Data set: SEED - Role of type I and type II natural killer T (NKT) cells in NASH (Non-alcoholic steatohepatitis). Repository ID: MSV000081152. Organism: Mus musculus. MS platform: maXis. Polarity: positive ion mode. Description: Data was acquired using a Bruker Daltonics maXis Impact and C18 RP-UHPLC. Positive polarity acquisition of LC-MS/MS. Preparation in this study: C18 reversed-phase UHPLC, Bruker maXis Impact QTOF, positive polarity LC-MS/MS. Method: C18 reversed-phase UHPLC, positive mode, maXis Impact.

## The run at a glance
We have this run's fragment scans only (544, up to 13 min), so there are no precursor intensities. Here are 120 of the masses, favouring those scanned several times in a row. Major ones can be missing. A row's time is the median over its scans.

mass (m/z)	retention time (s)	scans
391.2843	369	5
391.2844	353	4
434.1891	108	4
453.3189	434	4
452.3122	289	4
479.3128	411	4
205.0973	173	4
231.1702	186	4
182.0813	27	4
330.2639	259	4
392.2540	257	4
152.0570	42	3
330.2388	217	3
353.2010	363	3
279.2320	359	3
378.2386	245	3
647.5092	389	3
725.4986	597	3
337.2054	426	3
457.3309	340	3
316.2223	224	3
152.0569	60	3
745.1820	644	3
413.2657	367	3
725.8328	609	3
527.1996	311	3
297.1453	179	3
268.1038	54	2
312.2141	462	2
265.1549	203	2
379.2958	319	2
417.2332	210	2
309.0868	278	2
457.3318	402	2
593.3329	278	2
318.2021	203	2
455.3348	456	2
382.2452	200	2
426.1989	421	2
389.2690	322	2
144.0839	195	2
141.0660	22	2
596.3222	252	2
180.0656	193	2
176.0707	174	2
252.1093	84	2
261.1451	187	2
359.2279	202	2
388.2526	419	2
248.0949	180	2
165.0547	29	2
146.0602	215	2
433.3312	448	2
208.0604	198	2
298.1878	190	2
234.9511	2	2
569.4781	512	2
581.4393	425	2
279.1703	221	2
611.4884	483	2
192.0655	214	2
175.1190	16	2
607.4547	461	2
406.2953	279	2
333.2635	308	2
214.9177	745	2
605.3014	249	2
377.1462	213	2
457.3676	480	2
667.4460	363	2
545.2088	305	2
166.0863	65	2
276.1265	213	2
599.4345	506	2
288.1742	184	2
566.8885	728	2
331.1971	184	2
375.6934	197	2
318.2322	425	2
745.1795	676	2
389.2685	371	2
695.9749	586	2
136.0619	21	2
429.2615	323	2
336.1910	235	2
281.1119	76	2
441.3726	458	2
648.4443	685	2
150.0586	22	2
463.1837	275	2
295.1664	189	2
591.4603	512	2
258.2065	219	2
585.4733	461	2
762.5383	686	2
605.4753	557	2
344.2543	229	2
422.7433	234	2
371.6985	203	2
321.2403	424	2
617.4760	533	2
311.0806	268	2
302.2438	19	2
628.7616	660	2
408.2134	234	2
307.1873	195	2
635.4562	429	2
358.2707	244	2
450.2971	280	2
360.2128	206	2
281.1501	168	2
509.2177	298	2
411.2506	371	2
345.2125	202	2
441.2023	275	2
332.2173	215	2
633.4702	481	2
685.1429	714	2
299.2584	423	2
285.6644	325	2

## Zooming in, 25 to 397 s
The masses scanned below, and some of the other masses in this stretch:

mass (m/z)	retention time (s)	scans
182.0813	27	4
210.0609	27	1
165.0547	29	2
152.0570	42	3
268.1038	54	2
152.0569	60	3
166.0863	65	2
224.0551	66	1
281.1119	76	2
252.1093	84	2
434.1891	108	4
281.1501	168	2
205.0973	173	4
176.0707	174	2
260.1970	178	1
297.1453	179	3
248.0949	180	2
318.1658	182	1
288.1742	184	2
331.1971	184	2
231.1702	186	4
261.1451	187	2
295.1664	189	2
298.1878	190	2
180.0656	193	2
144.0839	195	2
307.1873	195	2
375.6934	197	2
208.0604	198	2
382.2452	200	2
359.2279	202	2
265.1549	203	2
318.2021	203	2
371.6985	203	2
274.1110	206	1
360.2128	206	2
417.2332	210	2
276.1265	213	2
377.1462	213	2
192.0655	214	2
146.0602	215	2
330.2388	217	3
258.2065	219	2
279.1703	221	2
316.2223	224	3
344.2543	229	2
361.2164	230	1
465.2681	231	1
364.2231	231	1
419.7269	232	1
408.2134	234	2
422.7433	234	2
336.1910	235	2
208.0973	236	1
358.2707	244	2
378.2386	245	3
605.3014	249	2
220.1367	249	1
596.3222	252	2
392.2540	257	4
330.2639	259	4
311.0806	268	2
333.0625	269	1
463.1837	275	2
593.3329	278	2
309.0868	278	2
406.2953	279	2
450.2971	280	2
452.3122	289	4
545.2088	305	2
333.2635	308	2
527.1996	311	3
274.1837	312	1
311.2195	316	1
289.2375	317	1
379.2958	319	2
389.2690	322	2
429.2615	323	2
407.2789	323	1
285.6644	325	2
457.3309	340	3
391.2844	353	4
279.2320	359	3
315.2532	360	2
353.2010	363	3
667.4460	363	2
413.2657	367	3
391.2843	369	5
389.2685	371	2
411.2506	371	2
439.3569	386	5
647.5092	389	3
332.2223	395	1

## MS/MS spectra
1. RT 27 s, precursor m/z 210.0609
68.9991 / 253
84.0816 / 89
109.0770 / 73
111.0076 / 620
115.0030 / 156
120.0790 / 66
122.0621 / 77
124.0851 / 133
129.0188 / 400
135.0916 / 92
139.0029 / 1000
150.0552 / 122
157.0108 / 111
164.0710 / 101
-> [M+NH4]+ of C6H8O7, probably Citric acid, O=C(O)CC(O)(CC(=O)O)C(=O)O.
Fragment ions:
  129.0188: C5H5O4+
  115.0030: C4H3O4+
  111.0076: C5H3O3+
Candidates for C6H8O7 [M+NH4]+, with the chance of each:
  Citric acid, O=C(O)CC(O)(CC(=O)O)C(=O)O: 75%
  not listed: 25%

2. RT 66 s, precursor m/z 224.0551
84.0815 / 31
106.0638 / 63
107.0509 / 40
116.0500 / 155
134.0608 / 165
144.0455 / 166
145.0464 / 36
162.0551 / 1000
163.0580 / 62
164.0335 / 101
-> Precursor loses C2H4O2 to 164.0335. Tentative formulas, best first: C10H10NO5+, score 0.75. Top candidate: [M+H]+ of C10H9NO5. Under C10H10NO5+: assigned ions: 164.0335 C8H6NO3+, 162.0551 C9H8NO2+, 144.0455 C9H6NO+, 134.0608 C8H8NO+, 116.0500 C8H6N+.

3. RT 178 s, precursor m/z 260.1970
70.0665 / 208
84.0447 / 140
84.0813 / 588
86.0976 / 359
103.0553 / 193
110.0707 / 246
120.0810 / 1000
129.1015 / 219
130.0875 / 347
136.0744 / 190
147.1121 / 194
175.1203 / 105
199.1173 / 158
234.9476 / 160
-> Likely formula C12H25N3O3 ([M+H]+, ion C12H26N3O3+). Likely class: Carboxylic acids and derivatives.
Fragment ions:
  147.1121: C6H15N2O2+
  129.1015: C6H13N2O+
  120.0810: C8H10N+
  110.0707: C5H8N3+
  103.0553: C8H7+
  84.0813: C5H10N+
  84.0447: C4H6NO+

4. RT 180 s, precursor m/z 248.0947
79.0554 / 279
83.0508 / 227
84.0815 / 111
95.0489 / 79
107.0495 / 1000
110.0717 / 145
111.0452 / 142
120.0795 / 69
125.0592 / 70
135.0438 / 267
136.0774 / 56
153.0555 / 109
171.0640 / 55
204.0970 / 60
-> Tentative composition C10H18NO4S+. A better scan would help confirm this.
Fragment ions:
  153.0555: C8H9O3+
  135.0438: C8H7O2+
  125.0592: C7H9O2+
  107.0495: C7H7O+
  95.0489: C6H7O+

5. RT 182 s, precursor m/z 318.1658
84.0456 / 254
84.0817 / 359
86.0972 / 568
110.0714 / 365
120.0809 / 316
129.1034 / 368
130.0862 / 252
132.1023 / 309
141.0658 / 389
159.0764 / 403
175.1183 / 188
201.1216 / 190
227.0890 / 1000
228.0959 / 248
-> Likely formula C13H23N3O6 ([M+H]+, ion C13H24N3O6+).
Fragment ions:
  159.0764: C6H11N2O3+
  141.0658: C6H9N2O2+
  132.1023: C6H14NO2+
  130.0862: C6H12NO2+
  129.1034: C6H13N2O+
  120.0809: C8H10N+
  110.0714: C5H8N3+
  86.0972: C5H12N+
  84.0817: C5H10N+

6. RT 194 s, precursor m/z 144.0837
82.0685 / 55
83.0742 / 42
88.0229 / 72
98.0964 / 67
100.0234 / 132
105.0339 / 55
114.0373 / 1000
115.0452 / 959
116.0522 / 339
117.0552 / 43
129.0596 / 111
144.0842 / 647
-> Tentative composition C7H14NS+. A better scan would help confirm this.
Fragment ions:
  144.0842: C7H14NS+ precursor
  116.0522: C5H10NS+ (C2H4 lost)
  114.0373: C5H8NS+ (C2H6 lost)
  98.0964: C6H12N+ (CH2S lost)
Candidates for C7H13NS [M+H]+, with the chance of each:
  3-ethyl-4,5-dimethyl-2H-1,3-thiazole, CCN1CSC(C)=C1C: 21%
  2-sec-Butyl-4,5-dihydrothiazole, CCC(C)C1=NCCS1: 8%
  not listed: 71%

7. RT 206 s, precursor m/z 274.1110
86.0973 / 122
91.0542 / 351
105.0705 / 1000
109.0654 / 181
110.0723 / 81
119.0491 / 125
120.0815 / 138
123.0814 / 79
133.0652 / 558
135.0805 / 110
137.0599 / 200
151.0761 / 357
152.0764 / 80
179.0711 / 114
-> Tentative formulas, best first: C12H20NO4S+, score 0.77. Top candidate: [M+H]+ of C12H19NO4S. Under C12H20NO4S+: assigned ions: 179.0711 C10H11O3+, 151.0761 C9H11O2+, 137.0599 C8H9O2+, 135.0805 C9H11O+, 133.0652 C9H9O+, 123.0814 C8H11O+, 120.0815 C8H10N+, 119.0491 C8H7O+, 109.0654 C7H9O+, 105.0705 C8H9+, 91.0542 C7H7+, 86.0973 C5H12N+.

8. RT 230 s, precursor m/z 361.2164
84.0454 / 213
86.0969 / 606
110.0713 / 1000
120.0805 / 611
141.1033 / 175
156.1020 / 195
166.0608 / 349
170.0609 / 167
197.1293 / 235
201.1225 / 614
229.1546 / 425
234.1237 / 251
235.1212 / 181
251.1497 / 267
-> Likely formula C16H29N3O6 ([M+H]+, ion C16H30N3O6+). The selected precursor is its M+1 isotope peak.

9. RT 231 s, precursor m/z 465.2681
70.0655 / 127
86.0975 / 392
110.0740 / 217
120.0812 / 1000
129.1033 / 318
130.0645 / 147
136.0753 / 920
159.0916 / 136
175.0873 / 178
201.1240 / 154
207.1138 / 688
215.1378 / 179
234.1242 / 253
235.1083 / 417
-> By mass alone: 159.0916 C10H11N2+, 120.0812 C8H10N+, 70.0655 C4H8N+.

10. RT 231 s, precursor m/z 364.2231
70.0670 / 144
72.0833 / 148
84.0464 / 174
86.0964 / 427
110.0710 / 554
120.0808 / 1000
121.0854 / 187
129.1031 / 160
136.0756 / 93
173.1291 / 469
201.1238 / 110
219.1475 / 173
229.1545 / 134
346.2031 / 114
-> Likely formula C19H29N3O4 ([M+H]+, ion C19H30N3O4+). A better scan would help confirm this.
Fragment ions:
  229.1545: C11H21N2O3+
  201.1238: C9H17N2O3+
  173.1291: C8H17N2O2+
  136.0756: C8H10NO+
  129.1031: C6H13N2O+
  120.0808: C8H10N+
  110.0710: C5H8N3+
  86.0964: C5H12N+
Candidates for C19H29N3O4 [M+H]+, with the chance of each:
  Val-Val-Phe, CC(C)C(N)C(=O)NC(C(=O)NC(Cc1ccccc1)C(=O)O)C(C)C: 24%
  not listed: 76%

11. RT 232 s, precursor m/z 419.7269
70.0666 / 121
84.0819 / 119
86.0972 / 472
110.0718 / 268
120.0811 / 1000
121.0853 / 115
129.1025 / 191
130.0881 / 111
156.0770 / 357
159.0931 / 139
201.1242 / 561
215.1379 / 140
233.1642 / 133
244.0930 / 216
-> By mass alone: 156.0770 C6H10N3O2+, 129.1025 C6H13N2O+, 120.0811 C8H10N+, 86.0972 C5H12N+.

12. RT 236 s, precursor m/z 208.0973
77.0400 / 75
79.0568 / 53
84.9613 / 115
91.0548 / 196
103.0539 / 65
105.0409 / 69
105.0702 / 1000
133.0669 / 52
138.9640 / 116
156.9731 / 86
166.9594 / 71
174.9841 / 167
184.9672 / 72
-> Ion formula C11H14NO3+; adduct and structure open. A better scan would help confirm this.
Fragment ions:
  105.0702: C8H9+
  103.0539: C8H7+
  91.0548: C7H7+

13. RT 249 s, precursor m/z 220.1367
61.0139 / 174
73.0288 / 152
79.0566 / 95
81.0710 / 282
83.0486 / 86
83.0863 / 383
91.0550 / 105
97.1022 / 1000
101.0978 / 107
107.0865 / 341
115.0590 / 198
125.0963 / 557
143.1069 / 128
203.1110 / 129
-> Tentative composition C10H22NO2S+. The call may need more than this one scan.
Fragment ions:
  203.1110: C10H19O2S+ (NH3 lost)
  143.1069: C8H15O2+ (C2H7NS lost)
  125.0963: C8H13O+
  107.0865: C8H11+
  97.1022: C7H13+
  91.0550: C7H7+
  83.0863: C6H11+
  83.0486: C5H7O+
  81.0710: C6H9+
  73.0288: C3H5O2+

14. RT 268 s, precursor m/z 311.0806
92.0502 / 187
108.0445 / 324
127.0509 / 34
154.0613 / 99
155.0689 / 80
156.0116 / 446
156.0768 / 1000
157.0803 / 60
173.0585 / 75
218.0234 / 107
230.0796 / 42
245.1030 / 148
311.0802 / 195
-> [M+H]+ of C12H14N4O4S, probably Sulfadimethoxine, COc1cc(NS(=O)(=O)c2ccc(N)cc2)nc(OC)n1. Likely class: Benzene and substituted derivatives.
Fragment ions:
  311.0802: C12H15N4O4S+ precursor
  245.1030: C12H13N4O2+ (H2O2S lost)
  218.0234: C6H8N3O4S+ from *S(=O)(=O)Nc1cc(OC)nc(OC)n1
  156.0768: C6H10N3O2+ from *Nc1cc(OC)nc(OC)n1
  156.0116: C6H6NO2S+ from *S(=O)(=O)c1ccc(N)cc1
  154.0613: C6H8N3O2+ from *Nc1cc(OC)nc(OC)n1
  108.0445: C6H6NO+
  92.0502: C6H6N+ from *c1ccc(N)cc1
Candidates for C12H14N4O4S [M+H]+, with the chance of each:
  Sulfadimethoxine, COc1cc(NS(=O)(=O)c2ccc(N)cc2)nc(OC)n1: 79%
  sulphamoprine, COc1cc(OC)nc(NS(=O)(=O)c2ccc(N)cc2)n1: 9%
  Sulfadoxine, COc1ncnc(NS(=O)(=O)c2ccc(N)cc2)c1OC: 5%
  not listed: 7%

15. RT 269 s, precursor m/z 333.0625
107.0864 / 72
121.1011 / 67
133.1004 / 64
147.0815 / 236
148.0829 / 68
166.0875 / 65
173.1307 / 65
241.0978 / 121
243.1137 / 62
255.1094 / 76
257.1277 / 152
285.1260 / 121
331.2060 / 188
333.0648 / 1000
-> Elutes with scan 14, and the two masses fit one molecule, C12H14N4O4S, as [M+H]+ there and [M+Na]+ here. That would make the ion C12H14N4NaO4S+.

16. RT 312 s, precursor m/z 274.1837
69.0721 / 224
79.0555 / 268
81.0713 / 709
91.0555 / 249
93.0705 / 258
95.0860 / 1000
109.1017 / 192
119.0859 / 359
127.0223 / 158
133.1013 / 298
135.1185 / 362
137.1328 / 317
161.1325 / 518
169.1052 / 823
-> Tentative composition C14H28NO2S+.
Fragment ions:
  169.1052: C10H17S+
  161.1325: C12H17+
  137.1328: C10H17+
  133.1013: C10H13+
  127.0223: C6H7OS+
  119.0859: C9H11+
  109.1017: C8H13+
  95.0860: C7H11+
  93.0705: C7H9+

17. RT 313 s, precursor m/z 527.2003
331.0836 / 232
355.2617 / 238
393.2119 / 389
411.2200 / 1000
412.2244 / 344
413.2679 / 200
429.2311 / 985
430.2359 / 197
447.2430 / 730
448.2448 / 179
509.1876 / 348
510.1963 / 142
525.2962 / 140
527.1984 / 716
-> Precursor loses SO3 to 447.2430. Tentative formulas, best first: C23H35N4O6S2+, score 0.09.

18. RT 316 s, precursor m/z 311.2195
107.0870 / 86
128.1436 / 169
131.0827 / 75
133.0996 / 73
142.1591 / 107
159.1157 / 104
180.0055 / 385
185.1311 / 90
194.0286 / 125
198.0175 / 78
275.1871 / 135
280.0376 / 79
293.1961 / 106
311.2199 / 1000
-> Ion formula C16H32NaO4+; adduct and structure open. This ion alone may not settle the call.

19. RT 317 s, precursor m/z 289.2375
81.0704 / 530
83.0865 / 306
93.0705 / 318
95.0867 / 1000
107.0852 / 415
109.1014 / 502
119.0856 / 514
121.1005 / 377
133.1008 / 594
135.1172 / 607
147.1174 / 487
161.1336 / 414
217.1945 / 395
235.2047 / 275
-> Ion formula C16H33O4+; adduct and structure open.
Fragment ions:
  217.1945: C16H25+
  147.1174: C11H15+
  135.1172: C10H15+
  133.1008: C10H13+
  121.1005: C9H13+
  119.0856: C9H11+
  109.1014: C8H13+
  107.0852: C8H11+
  93.0705: C7H9+
  83.0865: C6H11+
  81.0704: C6H9+

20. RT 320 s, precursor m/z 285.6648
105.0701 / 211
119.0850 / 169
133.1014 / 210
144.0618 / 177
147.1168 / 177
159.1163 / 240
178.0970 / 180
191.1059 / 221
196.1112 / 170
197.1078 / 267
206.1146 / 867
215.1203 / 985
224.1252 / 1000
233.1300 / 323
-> Unassigned.

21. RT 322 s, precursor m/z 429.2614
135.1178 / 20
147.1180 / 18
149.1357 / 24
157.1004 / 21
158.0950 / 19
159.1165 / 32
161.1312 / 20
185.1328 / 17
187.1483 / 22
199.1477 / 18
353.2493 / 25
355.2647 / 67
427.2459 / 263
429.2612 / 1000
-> Ion formula C24H38NaO5+; adduct and structure open.

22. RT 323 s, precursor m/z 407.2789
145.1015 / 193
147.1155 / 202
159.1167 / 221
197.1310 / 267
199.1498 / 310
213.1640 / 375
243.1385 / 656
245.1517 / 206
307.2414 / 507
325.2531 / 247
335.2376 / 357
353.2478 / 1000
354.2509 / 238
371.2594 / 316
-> [M+H]+ of C24H38O5, probably 3-alpha-7-beta-12-keto, CC(CCC(=O)O)C1CCC2C3C(O)CC4CC(O)CCC4(C)C3CC(=O)C12C. Likely class: Steroids and steroid derivatives.
Fragment ions:
  371.2594: C24H35O3+ (2 H2O lost)
  353.2478: C24H33O2+ (3 H2O lost)
  335.2376: C24H31O+
  325.2531: C23H33O+
  307.2414: C23H31+
  213.1640: C16H21+
  159.1167: C12H15+
  145.1015: C11H13+
Candidates for C24H38O5 [M+H]+, with the chance of each:
  3-alpha-7-beta-12-keto, CC(CCC(=O)O)C1CCC2C3C(O)CC4CC(O)CCC4(C)C3CC(=O)C12C: 78%
  CC(CCC(=O)O)C1CC(=O)C2C3CCC4CC(O)CCC4(C)C3CC(O)C12C: 3%
  not listed: 19%

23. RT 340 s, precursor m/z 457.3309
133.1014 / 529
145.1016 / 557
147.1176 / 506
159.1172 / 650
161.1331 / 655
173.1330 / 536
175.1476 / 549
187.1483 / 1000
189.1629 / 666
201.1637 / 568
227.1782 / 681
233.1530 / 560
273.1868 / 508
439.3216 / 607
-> Likely formula C29H44O4 ([M+H]+, ion C29H45O4+).
Fragment ions:
  439.3216: C29H43O3+ (H2O lost)
  233.1530: C15H21O2+
  201.1637: C15H21+
  187.1483: C14H19+
  175.1476: C13H19+
  173.1330: C13H17+
  161.1331: C12H17+
  159.1172: C12H15+
  147.1176: C11H15+
  145.1016: C11H13+
  133.1014: C10H13+
Candidates for C29H44O4 [M+H]+, with the chance of each:
  30-Norhederagenin, C=C1CCC2(C(=O)O)CCC3(C)C(=CCC4C5(C)CCC(O)C(C)(CO)C5CCC43C)C2C1: 17%
  not listed: 83%

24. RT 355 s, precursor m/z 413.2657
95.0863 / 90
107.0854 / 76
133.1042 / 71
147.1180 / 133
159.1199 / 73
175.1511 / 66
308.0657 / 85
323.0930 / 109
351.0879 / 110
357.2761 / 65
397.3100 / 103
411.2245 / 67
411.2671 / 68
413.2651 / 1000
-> Tentative composition C24H38NaO4+.

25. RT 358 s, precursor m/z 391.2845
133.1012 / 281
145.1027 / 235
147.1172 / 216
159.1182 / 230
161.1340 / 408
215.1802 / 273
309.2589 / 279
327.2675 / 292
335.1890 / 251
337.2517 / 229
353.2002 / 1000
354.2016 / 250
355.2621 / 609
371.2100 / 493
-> Tentative composition C24H39O4+.

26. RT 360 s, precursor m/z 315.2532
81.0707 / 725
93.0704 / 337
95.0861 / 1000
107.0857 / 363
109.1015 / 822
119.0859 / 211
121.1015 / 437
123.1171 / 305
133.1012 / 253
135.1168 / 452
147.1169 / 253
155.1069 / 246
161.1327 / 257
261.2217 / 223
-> Likely formula C18H34O4 ([M+H]+, ion C18H35O4+).
Fragment ions:
  261.2217: C18H29O+ (3 H2O lost)
  161.1327: C12H17+
  155.1069: C9H15O2+
  147.1169: C11H15+
  135.1168: C10H15+
  133.1012: C10H13+
  123.1171: C9H15+
  121.1015: C9H13+
  119.0859: C9H11+
  109.1015: C8H13+
  107.0857: C8H11+
  95.0861: C7H11+
  93.0704: C7H9+
  81.0707: C6H9+
Candidates for C18H34O4 [M+H]+, with the chance of each:
  18-hydroxy-(9,10)-epoxy-octadecanoate, O=C(O)CCCCCCCC1OC1CCCCCCCCO: 11%
  not listed: 89%

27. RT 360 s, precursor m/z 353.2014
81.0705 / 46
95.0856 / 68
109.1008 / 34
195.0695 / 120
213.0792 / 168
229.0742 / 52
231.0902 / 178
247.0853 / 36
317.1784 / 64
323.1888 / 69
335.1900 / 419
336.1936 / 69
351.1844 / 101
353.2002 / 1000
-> By mass alone: 109.1008 C8H13+, 95.0856 C7H11+, 81.0705 C6H9+.

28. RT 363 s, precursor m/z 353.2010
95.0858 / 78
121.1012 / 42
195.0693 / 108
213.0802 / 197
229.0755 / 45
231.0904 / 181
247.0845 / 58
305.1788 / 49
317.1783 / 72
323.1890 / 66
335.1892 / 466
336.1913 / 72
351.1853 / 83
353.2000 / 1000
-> By mass alone: 121.1012 C9H13+, 95.0858 C7H11+. Tentative formulas, best first: C17H29N4O2S+, score 0.13.

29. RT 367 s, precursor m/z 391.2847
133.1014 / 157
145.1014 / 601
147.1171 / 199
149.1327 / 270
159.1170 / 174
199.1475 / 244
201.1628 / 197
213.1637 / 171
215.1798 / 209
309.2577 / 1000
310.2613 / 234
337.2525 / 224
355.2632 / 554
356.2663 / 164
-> C24H38O4, seen as [M+H]+. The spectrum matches 12-Ketolithocholic acid, CC(CCC(=O)O)C1CCC2C3CCC4CC(O)CCC4(C)C3CC(=O)C12C (MSI level 2).
Fragment ions:
  355.2632: C24H35O2+ (2 H2O lost)
  337.2525: C24H33O+ (3 H2O lost)
  309.2577: C23H33+
  215.1798: C16H23+
  213.1637: C16H21+
  199.1475: C15H19+
  159.1170: C12H15+
  149.1327: C11H17+
  147.1171: C11H15+
  145.1014: C11H13+
  133.1014: C10H13+

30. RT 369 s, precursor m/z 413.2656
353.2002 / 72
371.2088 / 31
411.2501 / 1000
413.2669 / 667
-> Appears at about the same time as scan 29, and the two masses fit one molecule, C24H38O4, as [M+H]+ there and [M+Na]+ here. So this ion is probably C24H38NaO4+.

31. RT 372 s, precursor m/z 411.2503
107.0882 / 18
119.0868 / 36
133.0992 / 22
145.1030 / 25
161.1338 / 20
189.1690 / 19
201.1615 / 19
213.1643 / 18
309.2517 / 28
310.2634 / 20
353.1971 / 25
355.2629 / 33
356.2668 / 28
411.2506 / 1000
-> Likely formula C24H36O4 ([M+Na]+, ion C24H36NaO4+).

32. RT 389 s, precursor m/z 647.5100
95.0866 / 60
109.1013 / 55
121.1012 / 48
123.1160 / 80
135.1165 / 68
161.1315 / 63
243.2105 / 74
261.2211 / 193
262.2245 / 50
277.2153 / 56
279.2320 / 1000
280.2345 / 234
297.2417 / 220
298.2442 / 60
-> Tentative composition C36H71O9+.
Fragment ions:
  297.2417: C18H33O3+
  279.2320: C18H31O2+
  261.2211: C18H29O+
  243.2105: C18H27+
  135.1165: C10H15+
  121.1012: C9H13+
  109.1013: C8H13+
  95.0866: C7H11+

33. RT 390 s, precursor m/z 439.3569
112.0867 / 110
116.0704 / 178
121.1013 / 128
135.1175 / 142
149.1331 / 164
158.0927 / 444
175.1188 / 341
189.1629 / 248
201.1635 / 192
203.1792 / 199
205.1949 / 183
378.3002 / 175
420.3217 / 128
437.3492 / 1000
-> Ion formula C30H47O2+; adduct and structure open. Much of the strong signal is not assigned to this ion.

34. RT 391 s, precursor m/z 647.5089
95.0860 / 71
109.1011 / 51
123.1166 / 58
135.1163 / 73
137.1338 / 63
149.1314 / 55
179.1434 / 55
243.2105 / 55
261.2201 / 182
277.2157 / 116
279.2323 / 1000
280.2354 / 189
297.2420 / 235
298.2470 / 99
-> Tentative composition C36H71O9+.
Fragment ions:
  297.2420: C18H33O3+
  279.2323: C18H31O2+
  277.2157: C18H29O2+
  243.2105: C18H27+
  179.1434: C12H19O+
  135.1163: C10H15+
  123.1166: C9H15+
  109.1011: C8H13+
  95.0860: C7H11+

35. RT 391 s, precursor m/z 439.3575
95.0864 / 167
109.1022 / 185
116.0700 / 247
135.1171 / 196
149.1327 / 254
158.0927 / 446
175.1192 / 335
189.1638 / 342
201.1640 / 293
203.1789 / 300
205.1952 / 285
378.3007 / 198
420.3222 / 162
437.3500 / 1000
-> Ion formula C30H47O2+; adduct and structure open.

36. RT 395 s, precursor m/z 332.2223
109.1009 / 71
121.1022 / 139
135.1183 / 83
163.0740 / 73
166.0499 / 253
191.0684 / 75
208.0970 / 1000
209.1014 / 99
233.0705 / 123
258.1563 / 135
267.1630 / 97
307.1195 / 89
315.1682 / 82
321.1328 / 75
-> Tentative composition C20H30NO3+. This ion alone may not settle the call.
Fragment ions:
  208.0970: C11H14NO3+
  166.0499: C8H8NO3+
  121.1022: C9H13+
  109.1009: C8H13+

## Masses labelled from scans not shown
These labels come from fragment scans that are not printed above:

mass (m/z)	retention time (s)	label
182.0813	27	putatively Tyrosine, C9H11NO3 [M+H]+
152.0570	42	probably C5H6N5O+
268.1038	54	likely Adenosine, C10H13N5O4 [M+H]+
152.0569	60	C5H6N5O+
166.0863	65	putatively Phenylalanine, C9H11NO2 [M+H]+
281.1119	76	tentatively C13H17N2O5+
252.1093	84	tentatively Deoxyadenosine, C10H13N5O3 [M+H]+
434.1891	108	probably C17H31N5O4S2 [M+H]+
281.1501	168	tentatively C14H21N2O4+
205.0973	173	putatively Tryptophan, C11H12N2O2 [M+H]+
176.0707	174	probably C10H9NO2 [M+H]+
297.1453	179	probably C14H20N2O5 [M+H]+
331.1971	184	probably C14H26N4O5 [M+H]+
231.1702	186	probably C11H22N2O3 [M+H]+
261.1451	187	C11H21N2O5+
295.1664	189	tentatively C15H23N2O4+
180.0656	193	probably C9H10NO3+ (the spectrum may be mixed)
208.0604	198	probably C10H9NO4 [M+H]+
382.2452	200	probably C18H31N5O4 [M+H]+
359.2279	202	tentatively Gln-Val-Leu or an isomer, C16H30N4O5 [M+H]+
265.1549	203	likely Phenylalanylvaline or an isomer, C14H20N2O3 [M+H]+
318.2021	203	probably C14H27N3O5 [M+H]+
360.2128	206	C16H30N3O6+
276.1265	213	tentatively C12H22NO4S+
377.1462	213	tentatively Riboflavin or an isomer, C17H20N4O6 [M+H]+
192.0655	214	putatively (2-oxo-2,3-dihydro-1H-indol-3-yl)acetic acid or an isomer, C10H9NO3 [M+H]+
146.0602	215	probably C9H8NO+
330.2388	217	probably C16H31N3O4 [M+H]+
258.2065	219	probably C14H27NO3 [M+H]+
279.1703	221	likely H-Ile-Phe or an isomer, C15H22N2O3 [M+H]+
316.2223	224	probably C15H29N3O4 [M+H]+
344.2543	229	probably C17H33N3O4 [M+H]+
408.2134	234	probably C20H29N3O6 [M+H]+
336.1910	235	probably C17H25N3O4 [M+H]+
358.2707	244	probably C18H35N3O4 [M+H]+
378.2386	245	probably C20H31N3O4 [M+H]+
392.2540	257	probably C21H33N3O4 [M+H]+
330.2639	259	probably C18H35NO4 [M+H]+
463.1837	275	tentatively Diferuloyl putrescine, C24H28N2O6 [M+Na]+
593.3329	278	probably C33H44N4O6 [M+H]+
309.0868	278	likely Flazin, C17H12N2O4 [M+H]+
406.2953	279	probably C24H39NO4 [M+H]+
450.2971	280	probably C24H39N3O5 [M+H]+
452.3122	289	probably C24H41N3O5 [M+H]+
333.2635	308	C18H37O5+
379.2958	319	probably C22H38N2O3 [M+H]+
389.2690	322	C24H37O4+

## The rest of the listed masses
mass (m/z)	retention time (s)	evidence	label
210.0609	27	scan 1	likely Citric acid, C6H8O7 [M+NH4]+
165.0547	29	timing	probably [M+H-NH3]+ of the molecule that gives 182.0813 (putatively Tyrosine)
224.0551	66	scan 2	not assigned
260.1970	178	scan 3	probably C12H25N3O3 [M+H]+
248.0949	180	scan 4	tentatively C10H18NO4S+
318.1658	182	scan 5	probably C13H23N3O6 [M+H]+
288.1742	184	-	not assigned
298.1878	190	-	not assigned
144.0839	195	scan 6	tentatively C7H14NS+
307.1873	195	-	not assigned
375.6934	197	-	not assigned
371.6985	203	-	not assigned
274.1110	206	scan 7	not assigned
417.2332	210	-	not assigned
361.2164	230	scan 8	perhaps an isotope peak of C16H30N3O6+
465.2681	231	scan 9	not assigned
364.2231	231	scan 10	probably C19H29N3O4 [M+H]+
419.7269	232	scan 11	not assigned
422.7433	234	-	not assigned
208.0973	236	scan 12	probably C11H14NO3+
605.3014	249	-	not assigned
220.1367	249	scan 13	tentatively C10H22NO2S+
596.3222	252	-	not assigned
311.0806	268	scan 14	likely Sulfadimethoxine, C12H14N4O4S [M+H]+, often an added standard
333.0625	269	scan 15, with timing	probably [M+Na]+ of the molecule that gives 311.0806 (likely Sulfadimethoxine), often an added standard
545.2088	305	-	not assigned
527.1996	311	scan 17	not assigned
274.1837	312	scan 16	tentatively C14H28NO2S+
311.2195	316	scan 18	probably C16H32NaO4+
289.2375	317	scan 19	C16H33O4+
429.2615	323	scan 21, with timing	probably [M+Na]+ of the molecule that gives 407.2789 (likely 3-alpha-7-beta-12-keto)
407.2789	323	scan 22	likely 3-alpha-7-beta-12-keto, C24H38O5 [M+H]+
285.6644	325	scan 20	not assigned
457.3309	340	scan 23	probably C29H44O4 [M+H]+
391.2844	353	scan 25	tentatively C24H39O4+
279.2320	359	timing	probably [M+H-2H2O]+ of the molecule that gives 315.2532 (C18H34O4)
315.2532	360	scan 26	probably C18H34O4 [M+H]+
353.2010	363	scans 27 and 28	not assigned
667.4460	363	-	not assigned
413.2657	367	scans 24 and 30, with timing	probably [M+Na]+ of the molecule that gives 391.2843 (putatively 12-Ketolithocholic acid)
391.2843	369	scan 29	putatively 12-Ketolithocholic acid, C24H38O4 [M+H]+
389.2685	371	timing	probably [M+H]+ of the molecule that gives 411.2506 (C24H36O4)
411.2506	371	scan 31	probably C24H36O4 [M+Na]+
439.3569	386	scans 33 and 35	probably C30H47O2+ (the spectrum may be mixed)
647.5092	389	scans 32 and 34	tentatively C36H71O9+
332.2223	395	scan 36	tentatively C20H30NO3+

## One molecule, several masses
- At 27 s, 2 masses probably come from one molecule, putatively Tyrosine (C9H11NO3): 182.0813 [M+H]+ and 165.0547 [M+H-NH3]+.
- At 268 s, 2 masses probably come from one molecule, likely Sulfadimethoxine (C12H14N4O4S), often an added standard: 311.0806 [M+H]+ and 333.0625 [M+Na]+.
- At 323 s, 2 masses probably come from one molecule, likely 3-alpha-7-beta-12-keto (C24H38O5): 407.2789 [M+H]+ and 429.2615 [M+Na]+.
- At 360 s, 2 masses probably come from one molecule, C18H34O4: 315.2532 [M+H]+ and 279.2320 [M+H-2H2O]+.
- At 369 s, 2 masses probably come from one molecule, putatively 12-Ketolithocholic acid (C24H38O4): 391.2843 [M+H]+ and 413.2657 [M+Na]+.
- At 371 s, 2 masses probably come from one molecule, C24H36O4: 411.2506 [M+Na]+ and 389.2685 [M+H]+.